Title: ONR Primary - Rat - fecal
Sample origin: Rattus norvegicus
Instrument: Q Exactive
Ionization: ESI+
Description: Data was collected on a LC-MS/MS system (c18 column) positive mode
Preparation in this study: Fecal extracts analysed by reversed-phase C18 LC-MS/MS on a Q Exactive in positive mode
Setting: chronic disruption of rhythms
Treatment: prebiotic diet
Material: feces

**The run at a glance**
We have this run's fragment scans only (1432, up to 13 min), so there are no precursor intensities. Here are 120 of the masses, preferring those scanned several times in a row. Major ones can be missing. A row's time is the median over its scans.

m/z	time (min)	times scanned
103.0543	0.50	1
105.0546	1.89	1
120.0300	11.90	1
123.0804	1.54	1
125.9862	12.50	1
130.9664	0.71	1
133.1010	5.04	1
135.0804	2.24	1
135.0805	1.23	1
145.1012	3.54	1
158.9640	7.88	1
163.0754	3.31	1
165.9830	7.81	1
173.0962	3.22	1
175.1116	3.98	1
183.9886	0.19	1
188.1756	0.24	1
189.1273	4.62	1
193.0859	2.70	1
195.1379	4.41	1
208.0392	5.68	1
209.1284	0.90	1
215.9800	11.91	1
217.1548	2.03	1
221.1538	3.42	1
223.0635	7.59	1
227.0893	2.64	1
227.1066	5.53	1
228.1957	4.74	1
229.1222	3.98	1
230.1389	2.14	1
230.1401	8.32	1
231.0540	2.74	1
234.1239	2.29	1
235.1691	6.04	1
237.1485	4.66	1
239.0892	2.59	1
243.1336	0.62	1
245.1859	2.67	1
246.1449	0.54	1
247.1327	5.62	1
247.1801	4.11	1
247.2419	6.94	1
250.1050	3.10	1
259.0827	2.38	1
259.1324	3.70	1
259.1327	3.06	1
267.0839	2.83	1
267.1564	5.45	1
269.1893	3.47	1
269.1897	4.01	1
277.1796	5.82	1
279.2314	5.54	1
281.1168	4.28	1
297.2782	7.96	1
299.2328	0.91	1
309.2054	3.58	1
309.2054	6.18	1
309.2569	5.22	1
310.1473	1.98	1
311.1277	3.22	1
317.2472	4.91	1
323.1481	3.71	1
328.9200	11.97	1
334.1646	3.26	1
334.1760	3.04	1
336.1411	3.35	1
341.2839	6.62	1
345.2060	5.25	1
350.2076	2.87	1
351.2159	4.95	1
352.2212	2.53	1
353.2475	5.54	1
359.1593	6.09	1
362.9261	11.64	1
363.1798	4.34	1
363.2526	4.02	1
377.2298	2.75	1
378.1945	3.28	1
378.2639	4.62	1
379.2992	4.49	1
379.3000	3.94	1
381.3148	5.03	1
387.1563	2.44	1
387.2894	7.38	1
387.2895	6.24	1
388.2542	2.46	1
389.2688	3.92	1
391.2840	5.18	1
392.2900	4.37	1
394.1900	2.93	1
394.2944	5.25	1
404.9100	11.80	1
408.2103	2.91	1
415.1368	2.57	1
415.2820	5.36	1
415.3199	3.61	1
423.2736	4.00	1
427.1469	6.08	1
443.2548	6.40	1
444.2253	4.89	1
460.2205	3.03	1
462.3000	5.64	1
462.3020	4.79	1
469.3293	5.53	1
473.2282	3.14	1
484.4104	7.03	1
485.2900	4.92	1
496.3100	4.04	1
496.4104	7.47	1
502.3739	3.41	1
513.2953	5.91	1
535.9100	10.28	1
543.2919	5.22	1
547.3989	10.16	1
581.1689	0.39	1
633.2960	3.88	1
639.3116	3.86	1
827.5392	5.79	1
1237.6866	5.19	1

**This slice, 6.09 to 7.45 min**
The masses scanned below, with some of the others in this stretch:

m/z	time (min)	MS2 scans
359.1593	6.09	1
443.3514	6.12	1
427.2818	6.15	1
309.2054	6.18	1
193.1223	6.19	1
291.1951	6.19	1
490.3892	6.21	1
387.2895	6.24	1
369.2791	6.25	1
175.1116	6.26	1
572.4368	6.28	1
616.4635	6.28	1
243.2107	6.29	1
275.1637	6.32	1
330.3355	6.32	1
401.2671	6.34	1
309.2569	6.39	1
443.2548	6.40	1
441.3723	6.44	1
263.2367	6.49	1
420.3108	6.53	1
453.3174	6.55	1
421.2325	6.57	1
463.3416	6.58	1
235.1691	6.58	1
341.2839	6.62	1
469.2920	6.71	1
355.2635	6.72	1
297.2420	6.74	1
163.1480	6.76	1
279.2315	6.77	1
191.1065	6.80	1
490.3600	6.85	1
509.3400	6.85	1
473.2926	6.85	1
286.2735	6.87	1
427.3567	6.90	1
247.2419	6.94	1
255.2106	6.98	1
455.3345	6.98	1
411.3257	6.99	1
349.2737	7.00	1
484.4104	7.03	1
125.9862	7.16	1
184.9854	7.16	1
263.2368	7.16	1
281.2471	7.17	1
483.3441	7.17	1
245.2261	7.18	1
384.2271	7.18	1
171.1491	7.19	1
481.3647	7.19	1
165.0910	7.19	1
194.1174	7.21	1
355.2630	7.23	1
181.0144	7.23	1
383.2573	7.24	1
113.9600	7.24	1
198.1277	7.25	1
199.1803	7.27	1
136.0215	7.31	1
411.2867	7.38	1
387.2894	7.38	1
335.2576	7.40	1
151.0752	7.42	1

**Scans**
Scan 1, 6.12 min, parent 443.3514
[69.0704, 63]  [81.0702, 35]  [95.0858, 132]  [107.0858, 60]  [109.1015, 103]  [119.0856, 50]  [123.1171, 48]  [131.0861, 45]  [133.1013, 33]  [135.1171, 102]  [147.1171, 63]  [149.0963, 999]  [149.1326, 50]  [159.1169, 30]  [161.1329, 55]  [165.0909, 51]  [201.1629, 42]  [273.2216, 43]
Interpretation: The ion is C29H47O3+. (p = 1.00).
Fragment ions: 273.2216 = C19H29O+ | 165.0909 = C10H13O2+ | 161.1329 = C12H17+ | 149.1326 = C11H17+ | 149.0963 = C10H13O+ | 147.1171 = C11H15+ | 135.1171 = C10H15+ | 131.0861 = C10H11+ | 123.1171 = C9H15+ | 119.0856 = C9H11+ | 109.1015 = C8H13+ | 107.0858 = C8H11+ | 95.0858 = C7H11+ | 69.0704 = C5H9+
Structure candidates for C29H46O3 [M+H]+, most likely first: 7-Oxocholesteryl acetate, CC(=O)OC1CCC2(C)C(=CC(=O)C3C2CCC2(C)C(C(C)CCCC(C)C)CCC32)C1: 22% | CC(C)=CCCC(C)=CCCC(C)=CCCC(C)(O)CCc1c(C)c(O)c(C)c(C)c1O: 4% | 4beta-methylzymosterol-4alpha-carboxylate, CC(C)=CCCC(C)C1CCC2C3=C(CCC21C)C1(C)CCC(O)C(C)(C(=O)O)C1CC3: 3% | other: 71%

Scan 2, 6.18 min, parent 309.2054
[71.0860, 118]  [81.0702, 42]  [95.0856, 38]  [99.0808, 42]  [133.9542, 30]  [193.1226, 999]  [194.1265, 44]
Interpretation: C18H29O4+; most likely C18H28O4 as [M+H]+. No structure assigned. (p = 0.84).
Fragment ions: 193.1226 = C12H17O2+ | 99.0808 = C6H11O+ | 81.0702 = C6H9+ | 71.0860 = C5H11+

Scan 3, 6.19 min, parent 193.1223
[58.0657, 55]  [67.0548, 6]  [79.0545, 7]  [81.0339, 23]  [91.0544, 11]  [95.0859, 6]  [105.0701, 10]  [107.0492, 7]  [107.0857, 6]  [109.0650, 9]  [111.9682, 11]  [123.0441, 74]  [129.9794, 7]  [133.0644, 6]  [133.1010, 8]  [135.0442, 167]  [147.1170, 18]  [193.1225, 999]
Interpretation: C12H17O2+; most likely C12H16O2 as [M+H]+. No structure assigned. (p = 0.85).
Fragment ions: 193.1225 = precursor | 147.1170 = C11H15+ | 135.0442 = C8H7O2+ | 133.1010 = C10H13+ | 123.0441 = C7H7O2+ | 109.0650 = C7H9O+ | 107.0492 = C7H7O+ | 105.0701 = C8H9+ | 91.0544 = C7H7+ | 81.0339 = C5H5O+ | 79.0545 = C6H7+

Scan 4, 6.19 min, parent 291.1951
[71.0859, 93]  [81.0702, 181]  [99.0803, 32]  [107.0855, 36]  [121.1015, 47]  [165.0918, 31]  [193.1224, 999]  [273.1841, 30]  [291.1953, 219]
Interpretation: The ion is C18H27O3+. (p = 0.99).
Fragment ions: 291.1953 = precursor | 193.1224 = C12H17O2+ | 121.1015 = C9H13+ | 81.0702 = C6H9+ | 71.0859 = C5H11+

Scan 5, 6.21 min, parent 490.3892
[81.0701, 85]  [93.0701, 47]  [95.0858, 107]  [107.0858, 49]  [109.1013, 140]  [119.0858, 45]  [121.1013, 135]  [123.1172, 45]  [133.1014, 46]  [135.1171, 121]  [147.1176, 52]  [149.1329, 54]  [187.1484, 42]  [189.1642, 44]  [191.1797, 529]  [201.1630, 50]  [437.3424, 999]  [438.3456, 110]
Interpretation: C30H52NO4+; most likely C30H48O4 as [M+NH4]+. No structure assigned. (p = 0.97).
Fragment ions: 437.3424 = C30H45O2+ | 191.1797 = C14H23+ | 189.1642 = C14H21+ | 187.1484 = C14H19+ | 149.1329 = C11H17+ | 147.1176 = C11H15+ | 135.1171 = C10H15+ | 133.1014 = C10H13+ | 123.1172 = C9H15+ | 121.1013 = C9H13+ | 119.0858 = C9H11+ | 109.1013 = C8H13+ | 107.0858 = C8H11+ | 95.0858 = C7H11+ | 93.0701 = C7H9+ | 81.0701 = C6H9+

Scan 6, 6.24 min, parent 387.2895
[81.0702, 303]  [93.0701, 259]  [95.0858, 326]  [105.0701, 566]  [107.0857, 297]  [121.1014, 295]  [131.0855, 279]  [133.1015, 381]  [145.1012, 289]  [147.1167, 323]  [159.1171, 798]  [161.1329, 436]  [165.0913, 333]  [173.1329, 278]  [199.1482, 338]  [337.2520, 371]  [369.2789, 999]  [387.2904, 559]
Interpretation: Likely COC(=O)CCC(C)C1CCC2C3C(O)C(O)C4CC(O)CCC4(C)C3CCC12C or a close isomer (C25H42O5, [M+H-2H2O]+). (p = 0.82).
Fragment ions: 387.2904 = precursor | 369.2789 = C25H37O2+ | 337.2520 = C24H33O+ | 199.1482 = C15H19+ | 173.1329 = C13H17+ | 165.0913 = C10H13O2+ | 161.1329 = C12H17+ | 159.1171 = C12H15+ | 147.1167 = C11H15+ | 145.1012 = C11H13+ | 133.1015 = C10H13+ | 131.0855 = C10H11+ | 121.1014 = C9H13+ | 107.0857 = C8H11+ | 105.0701 = C8H9+ | 95.0858 = C7H11+ | 93.0701 = C7H9+ | 81.0702 = C6H9+
Structure candidates, most likely first: COC(=O)CCC(C)C1CCC2C3C(O)C(O)C4CC(O)CCC4(C)C3CCC12C as [M+H-2H2O]+: 11% | COC(=O)CCC(C)C1CCC2C3C(O)CC4(O)CC(O)CCC4(C)C3CCC12C as [M+H-2H2O]+: 8% | COC(=O)CCC(C)C1CCC2C3CC(=O)C4CC(O)CCC4(C)C3CCC12C as [M+H-H2O]+: 4% | other: 77%

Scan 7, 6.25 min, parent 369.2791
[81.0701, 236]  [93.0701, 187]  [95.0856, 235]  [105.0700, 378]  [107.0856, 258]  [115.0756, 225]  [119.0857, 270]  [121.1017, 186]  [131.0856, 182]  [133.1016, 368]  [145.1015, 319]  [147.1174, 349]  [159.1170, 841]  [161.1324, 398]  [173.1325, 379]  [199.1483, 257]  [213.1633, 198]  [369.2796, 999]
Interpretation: The ion is C25H37O2+. (p = 1.00). Likely class: Steroids and steroid derivatives.
Fragment ions: 369.2796 = precursor | 213.1633 = C16H21+ | 199.1483 = C15H19+ | 173.1325 = C13H17+ | 161.1324 = C12H17+ | 159.1170 = C12H15+ | 147.1174 = C11H15+ | 145.1015 = C11H13+ | 133.1016 = C10H13+ | 131.0856 = C10H11+ | 121.1017 = C9H13+ | 119.0857 = C9H11+ | 115.0756 = C6H11O2+ | 107.0856 = C8H11+ | 105.0700 = C8H9+ | 95.0856 = C7H11+ | 93.0701 = C7H9+ | 81.0701 = C6H9+

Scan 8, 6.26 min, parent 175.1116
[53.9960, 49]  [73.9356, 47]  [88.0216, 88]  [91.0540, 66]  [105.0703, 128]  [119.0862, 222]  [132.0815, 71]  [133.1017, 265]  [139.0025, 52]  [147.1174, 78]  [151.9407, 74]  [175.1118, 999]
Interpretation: The ion is C12H15O+. (p = 1.00).
Fragment ions: 175.1118 = precursor | 147.1174 = C11H15+ | 133.1017 = C10H13+ | 119.0862 = C9H11+ | 105.0703 = C8H9+ | 91.0540 = C7H7+

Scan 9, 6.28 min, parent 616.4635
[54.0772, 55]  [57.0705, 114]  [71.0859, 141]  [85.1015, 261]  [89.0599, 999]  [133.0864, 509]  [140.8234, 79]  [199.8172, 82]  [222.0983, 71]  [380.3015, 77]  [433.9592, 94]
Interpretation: C30H66NO11+; most likely C30H62O11 as [M+NH4]+. No structure assigned. (p = 0.94).
Fragment ions: 380.3015 = C19H42NO6+ | 222.0983 = C8H16NO6+ | 133.0864 = C6H13O3+ | 89.0599 = C4H9O2+ | 85.1015 = C6H13+ | 71.0859 = C5H11+ | 57.0705 = C4H9+
Structure candidates for C30H62O11 [M+NH4]+, most likely first: CCCCCCCCCCOCCOCCOCCOCCOCCOCCOCCOCCOCCOCCO: 46% | other: 54%

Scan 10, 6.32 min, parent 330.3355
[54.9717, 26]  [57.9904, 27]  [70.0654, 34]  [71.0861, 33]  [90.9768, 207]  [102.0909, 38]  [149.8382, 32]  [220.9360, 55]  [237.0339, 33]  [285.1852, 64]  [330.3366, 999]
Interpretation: The ion is C20H44NO2+. This scan alone may not settle the call.

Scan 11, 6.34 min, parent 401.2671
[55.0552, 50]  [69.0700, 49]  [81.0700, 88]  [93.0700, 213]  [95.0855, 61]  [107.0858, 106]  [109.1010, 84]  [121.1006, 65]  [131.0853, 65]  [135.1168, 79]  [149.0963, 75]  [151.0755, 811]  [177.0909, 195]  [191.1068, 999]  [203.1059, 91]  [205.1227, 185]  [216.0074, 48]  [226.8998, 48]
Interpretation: [M+H]+ of C25H36O4; best candidate, uncertain: 11'-carboxy-gamma-tocotrienol, CC(=CCCC1(C)CCc2cc(O)c(C)c(C)c2O1)CCC=C(C)CCC(=O)O. (p = 0.55).
Fragment ions: 205.1227 = C13H17O2+ | 203.1059 = C13H15O2+ | 191.1068 = C12H15O2+ | 177.0909 = C11H13O2+ | 151.0755 = C9H11O2+ | 149.0963 = C10H13O+ | 135.1168 = C10H15+ | 131.0853 = C10H11+ | 121.1006 = C9H13+ | 109.1010 = C8H13+ | 107.0858 = C8H11+ | 95.0855 = C7H11+ | 93.0700 = C7H9+ | 81.0700 = C6H9+ | 69.0700 = C5H9+ | 55.0552 = C4H7+
Structure candidates for C25H36O4 [M+H]+, most likely first: 11'-carboxy-gamma-tocotrienol, CC(=CCCC1(C)CCc2cc(O)c(C)c(C)c2O1)CCC=C(C)CCC(=O)O: 55% | other: 45%

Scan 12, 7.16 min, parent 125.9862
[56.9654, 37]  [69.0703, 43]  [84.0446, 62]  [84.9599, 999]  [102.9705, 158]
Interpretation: Reads as calcium adduct ion (CaC3H4NO2+). (p = 0.65)

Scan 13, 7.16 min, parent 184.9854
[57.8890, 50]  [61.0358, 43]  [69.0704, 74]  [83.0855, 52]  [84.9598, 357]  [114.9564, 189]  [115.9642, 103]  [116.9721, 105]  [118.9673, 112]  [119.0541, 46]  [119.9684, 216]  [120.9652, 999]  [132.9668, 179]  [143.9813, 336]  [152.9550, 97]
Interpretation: Likely inorganic or metal-containing ion. (p = 0.80)

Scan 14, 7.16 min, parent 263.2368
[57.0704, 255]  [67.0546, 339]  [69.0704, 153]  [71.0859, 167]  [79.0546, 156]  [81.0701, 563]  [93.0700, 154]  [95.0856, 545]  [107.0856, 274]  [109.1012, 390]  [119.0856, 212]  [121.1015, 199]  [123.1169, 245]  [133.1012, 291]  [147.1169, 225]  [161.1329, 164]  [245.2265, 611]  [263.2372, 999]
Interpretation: The ion is C18H31O+. (p = 1.00).
Fragment ions: 263.2372 = precursor | 245.2265 = C18H29+ | 161.1329 = C12H17+ | 147.1169 = C11H15+ | 133.1012 = C10H13+ | 123.1169 = C9H15+ | 121.1015 = C9H13+ | 119.0856 = C9H11+ | 109.1012 = C8H13+ | 107.0856 = C8H11+ | 95.0856 = C7H11+ | 93.0700 = C7H9+ | 81.0701 = C6H9+ | 79.0546 = C6H7+ | 71.0859 = C5H11+ | 69.0704 = C5H9+ | 67.0546 = C5H7+ | 57.0704 = C4H9+

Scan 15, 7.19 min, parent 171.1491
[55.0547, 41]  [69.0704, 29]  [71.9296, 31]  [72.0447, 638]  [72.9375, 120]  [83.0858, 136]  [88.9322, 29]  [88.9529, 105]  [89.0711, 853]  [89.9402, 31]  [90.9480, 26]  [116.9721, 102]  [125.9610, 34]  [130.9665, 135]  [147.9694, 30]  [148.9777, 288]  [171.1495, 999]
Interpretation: [M+H]+ of C9H18N2O; best candidate, uncertain: 3-Cyclohexyl-1,1-dimethylurea, CN(C)C(=O)NC1CCCCC1. (p = 0.58).
Fragment ions: 171.1495 = precursor | 89.0711 = C3H9N2O+ | 83.0858 = C6H11+ | 72.0447 = C3H6NO+ | 55.0547 = C4H7+
Structure candidates for C9H18N2O [M+H]+, most likely first: 3-Cyclohexyl-1,1-dimethylurea, CN(C)C(=O)NC1CCCCC1: 58% | other: 42%

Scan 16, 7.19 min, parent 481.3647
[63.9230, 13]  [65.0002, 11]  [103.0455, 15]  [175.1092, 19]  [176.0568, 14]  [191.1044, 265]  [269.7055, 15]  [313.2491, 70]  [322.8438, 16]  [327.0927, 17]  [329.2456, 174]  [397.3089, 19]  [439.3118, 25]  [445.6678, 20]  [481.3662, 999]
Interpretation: Ion formula probably C30H50NaO3+. (p = 0.71).
Fragment ions: 481.3662 = precursor | 329.2456 = C20H34NaO2+ | 191.1044 = C10H16NaO2+ | 175.1092 = C10H16NaO+ | 65.0002 = C2H2NaO+

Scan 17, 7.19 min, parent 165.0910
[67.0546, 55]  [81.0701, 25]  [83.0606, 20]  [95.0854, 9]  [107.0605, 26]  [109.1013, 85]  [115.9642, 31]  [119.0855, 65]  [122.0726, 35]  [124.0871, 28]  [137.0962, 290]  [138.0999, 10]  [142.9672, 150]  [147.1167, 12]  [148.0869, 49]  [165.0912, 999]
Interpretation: C10H13O2+; most likely C10H12O2 as [M+H]+. No structure assigned. (p = 0.71).
Fragment ions: 165.0912 = precursor | 137.0962 = C9H13O+ | 122.0726 = C8H10O+• | 119.0855 = C9H11+ | 109.1013 = C8H13+ | 81.0701 = C6H9+ | 67.0546 = C5H7+
Structure candidates for C10H12O2 [M+H]+, most likely first: Duroquinone, CC1=C(C)C(=O)C(C)=C(C)C1=O: 37% | CC1=C2CCC(C)C=C2OC1=O: 4% | other: 59%

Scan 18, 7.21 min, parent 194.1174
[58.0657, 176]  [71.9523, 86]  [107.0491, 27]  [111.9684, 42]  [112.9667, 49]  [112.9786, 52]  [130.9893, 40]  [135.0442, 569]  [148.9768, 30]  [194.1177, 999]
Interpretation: C11H16NO2+; most likely C11H16NO2 as [M]+. No structure assigned. (p = 0.80).
Fragment ions: 194.1177 = precursor | 135.0442 = C8H7O2+ | 107.0491 = C7H7O+ | 58.0657 = C3H8N+
Structure candidates for C11H16NO2 [M]+, most likely first: (4-carboxyphenyl)methyl-trimethylazanium, C[N+](C)(C)Cc1ccc(C(=O)O)cc1: 48% | (3-carboxyphenyl)methyl-trimethylazanium, C[N+](C)(C)Cc1cccc(C(=O)O)c1: 3% | other: 49%

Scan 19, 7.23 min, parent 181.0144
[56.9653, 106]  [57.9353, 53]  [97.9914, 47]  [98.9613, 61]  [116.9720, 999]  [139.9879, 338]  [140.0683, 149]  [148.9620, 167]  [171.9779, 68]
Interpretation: Likely inorganic or metal-containing ion. (p = 0.80)

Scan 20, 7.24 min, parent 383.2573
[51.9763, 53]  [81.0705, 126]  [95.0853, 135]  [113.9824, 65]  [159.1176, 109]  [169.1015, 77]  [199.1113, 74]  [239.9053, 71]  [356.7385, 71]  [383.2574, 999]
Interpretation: Ion formula probably C25H35O3+. (p = 0.73).
Fragment ions: 383.2574 = precursor | 199.1113 = C14H15O+ | 169.1015 = C13H13+ | 159.1176 = C12H15+ | 95.0853 = C7H11+ | 81.0705 = C6H9+
Structure candidates for C25H34O3 [M+H]+, most likely first: C=COC1(OC=C)CCC2(C)C(=CC=C3C2CCC2(C)C(C(C)=O)CCC32)C1: 17% | other: 83%

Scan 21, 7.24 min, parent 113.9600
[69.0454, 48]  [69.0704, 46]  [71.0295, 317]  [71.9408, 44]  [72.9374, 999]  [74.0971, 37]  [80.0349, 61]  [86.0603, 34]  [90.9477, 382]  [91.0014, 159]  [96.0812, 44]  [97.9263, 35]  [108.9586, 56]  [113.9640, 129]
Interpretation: Likely inorganic or metal-containing ion. This scan alone may not settle the call. (p = 0.78)

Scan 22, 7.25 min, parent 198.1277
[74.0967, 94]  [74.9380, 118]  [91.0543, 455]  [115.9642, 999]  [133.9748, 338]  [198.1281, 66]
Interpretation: The ion is C14H16N+. Much of the strong signal is not assigned to this ion.

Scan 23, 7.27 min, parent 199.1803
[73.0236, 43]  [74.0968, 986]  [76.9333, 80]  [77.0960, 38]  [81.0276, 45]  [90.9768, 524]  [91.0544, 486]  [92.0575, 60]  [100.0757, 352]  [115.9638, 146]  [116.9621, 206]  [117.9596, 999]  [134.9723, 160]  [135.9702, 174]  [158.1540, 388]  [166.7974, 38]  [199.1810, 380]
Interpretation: Ion formula probably C11H23N2O+. This scan alone may not settle the call. (p = 0.75).
Fragment ions: 199.1810 = precursor | 158.1540 = C9H20NO+ | 100.0757 = C5H10NO+ | 91.0544 = C7H7+ | 74.0968 = C4H12N+

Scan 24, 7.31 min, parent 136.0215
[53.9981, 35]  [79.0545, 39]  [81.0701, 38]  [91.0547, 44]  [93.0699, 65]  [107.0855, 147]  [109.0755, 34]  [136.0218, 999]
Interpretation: Ion formula probably C7H6NS+.

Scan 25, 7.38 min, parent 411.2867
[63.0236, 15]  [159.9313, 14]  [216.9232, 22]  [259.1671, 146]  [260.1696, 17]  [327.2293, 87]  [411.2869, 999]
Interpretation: Ion formula probably C25H40NaO3+. This scan alone may not settle the call. (p = 0.78).
Fragment ions: 411.2869 = precursor | 327.2293 = C20H32NaO2+ | 259.1671 = C15H24NaO2+ | 63.0236 = C5H3+

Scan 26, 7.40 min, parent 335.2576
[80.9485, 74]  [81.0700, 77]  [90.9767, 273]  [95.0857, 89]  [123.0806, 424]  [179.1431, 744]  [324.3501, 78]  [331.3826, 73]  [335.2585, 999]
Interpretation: The ion is C21H35O3+. This scan alone may not settle the call. (p = 0.97).
Fragment ions: 335.2585 = precursor | 179.1431 = C12H19O+ | 123.0806 = C8H11O+ | 95.0857 = C7H11+ | 81.0700 = C6H9+

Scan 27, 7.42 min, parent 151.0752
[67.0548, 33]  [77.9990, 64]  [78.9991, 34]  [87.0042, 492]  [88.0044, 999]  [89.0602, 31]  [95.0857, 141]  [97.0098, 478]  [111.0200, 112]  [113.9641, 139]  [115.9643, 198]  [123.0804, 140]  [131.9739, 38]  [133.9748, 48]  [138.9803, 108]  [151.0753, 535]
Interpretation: The ion is C9H11O2+. This scan alone may not settle the call. Much of the strong signal is not assigned to this ion.

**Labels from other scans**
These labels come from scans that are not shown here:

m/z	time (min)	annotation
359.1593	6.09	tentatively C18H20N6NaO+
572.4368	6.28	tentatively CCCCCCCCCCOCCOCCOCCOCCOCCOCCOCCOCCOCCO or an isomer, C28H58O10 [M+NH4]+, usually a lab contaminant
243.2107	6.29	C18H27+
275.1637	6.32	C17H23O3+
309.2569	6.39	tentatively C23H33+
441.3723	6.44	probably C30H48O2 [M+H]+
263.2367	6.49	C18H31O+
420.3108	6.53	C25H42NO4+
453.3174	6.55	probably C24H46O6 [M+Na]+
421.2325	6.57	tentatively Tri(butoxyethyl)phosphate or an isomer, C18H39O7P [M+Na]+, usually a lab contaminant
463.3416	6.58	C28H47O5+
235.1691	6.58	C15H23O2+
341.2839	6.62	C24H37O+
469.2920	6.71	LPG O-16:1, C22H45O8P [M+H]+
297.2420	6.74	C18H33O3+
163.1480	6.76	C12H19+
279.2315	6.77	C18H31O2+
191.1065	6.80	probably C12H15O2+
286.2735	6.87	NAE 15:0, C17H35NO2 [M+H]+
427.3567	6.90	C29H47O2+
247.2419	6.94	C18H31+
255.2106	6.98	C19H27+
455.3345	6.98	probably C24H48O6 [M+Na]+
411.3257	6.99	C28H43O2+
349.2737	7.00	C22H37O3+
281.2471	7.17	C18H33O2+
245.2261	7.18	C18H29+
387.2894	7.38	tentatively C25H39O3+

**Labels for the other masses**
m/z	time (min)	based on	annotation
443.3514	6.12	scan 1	C29H47O3+
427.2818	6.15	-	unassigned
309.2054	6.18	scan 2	probably C18H28O4 [M+H]+
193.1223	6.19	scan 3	probably C12H16O2 [M+H]+
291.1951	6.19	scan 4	C18H27O3+
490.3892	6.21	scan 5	probably C30H48O4 [M+NH4]+
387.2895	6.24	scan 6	likely COC(=O)CCC(C)C1CCC2C3C(O)C(O)C4CC(O)CCC4(C)C3CCC12C or an isomer, C25H42O5 [M+H-2H2O]+
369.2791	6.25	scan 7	C25H37O2+
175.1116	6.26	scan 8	C12H15O+
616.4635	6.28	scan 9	probably C30H62O11 [M+NH4]+
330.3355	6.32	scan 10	probably C20H44NO2+
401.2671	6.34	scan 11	tentatively 11'-carboxy-gamma-tocotrienol, C25H36O4 [M+H]+
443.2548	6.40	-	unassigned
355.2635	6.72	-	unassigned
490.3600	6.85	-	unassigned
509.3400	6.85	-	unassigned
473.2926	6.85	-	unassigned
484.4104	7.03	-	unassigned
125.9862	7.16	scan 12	probably a calcium adduct ion
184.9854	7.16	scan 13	probably an inorganic or metal-containing ion
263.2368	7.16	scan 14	C18H31O+
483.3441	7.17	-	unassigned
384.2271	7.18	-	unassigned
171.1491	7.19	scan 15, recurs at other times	tentatively 3-Cyclohexyl-1,1-dimethylurea, C9H18N2O [M+H]+ (perhaps background, or a peak's tail)
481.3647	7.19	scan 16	tentatively C30H50NaO3+
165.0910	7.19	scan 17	probably C10H12O2 [M+H]+
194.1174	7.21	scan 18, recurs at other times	probably C11H16NO2 [M]+ (perhaps background, or a peak's tail)
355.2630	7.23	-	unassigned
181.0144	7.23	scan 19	probably an inorganic or metal-containing ion
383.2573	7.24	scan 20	tentatively C25H35O3+
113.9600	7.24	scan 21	probably an inorganic or metal-containing ion
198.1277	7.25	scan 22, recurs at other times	probably C14H16N+ (the spectrum may be mixed) (perhaps background, or a peak's tail)
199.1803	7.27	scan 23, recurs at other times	tentatively C11H23N2O+ (perhaps background, or a peak's tail)
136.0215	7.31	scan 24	tentatively C7H6NS+
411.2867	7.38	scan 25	tentatively C25H40NaO3+
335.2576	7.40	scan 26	probably C21H35O3+
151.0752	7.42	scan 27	probably C9H11O2+ (the spectrum may be mixed)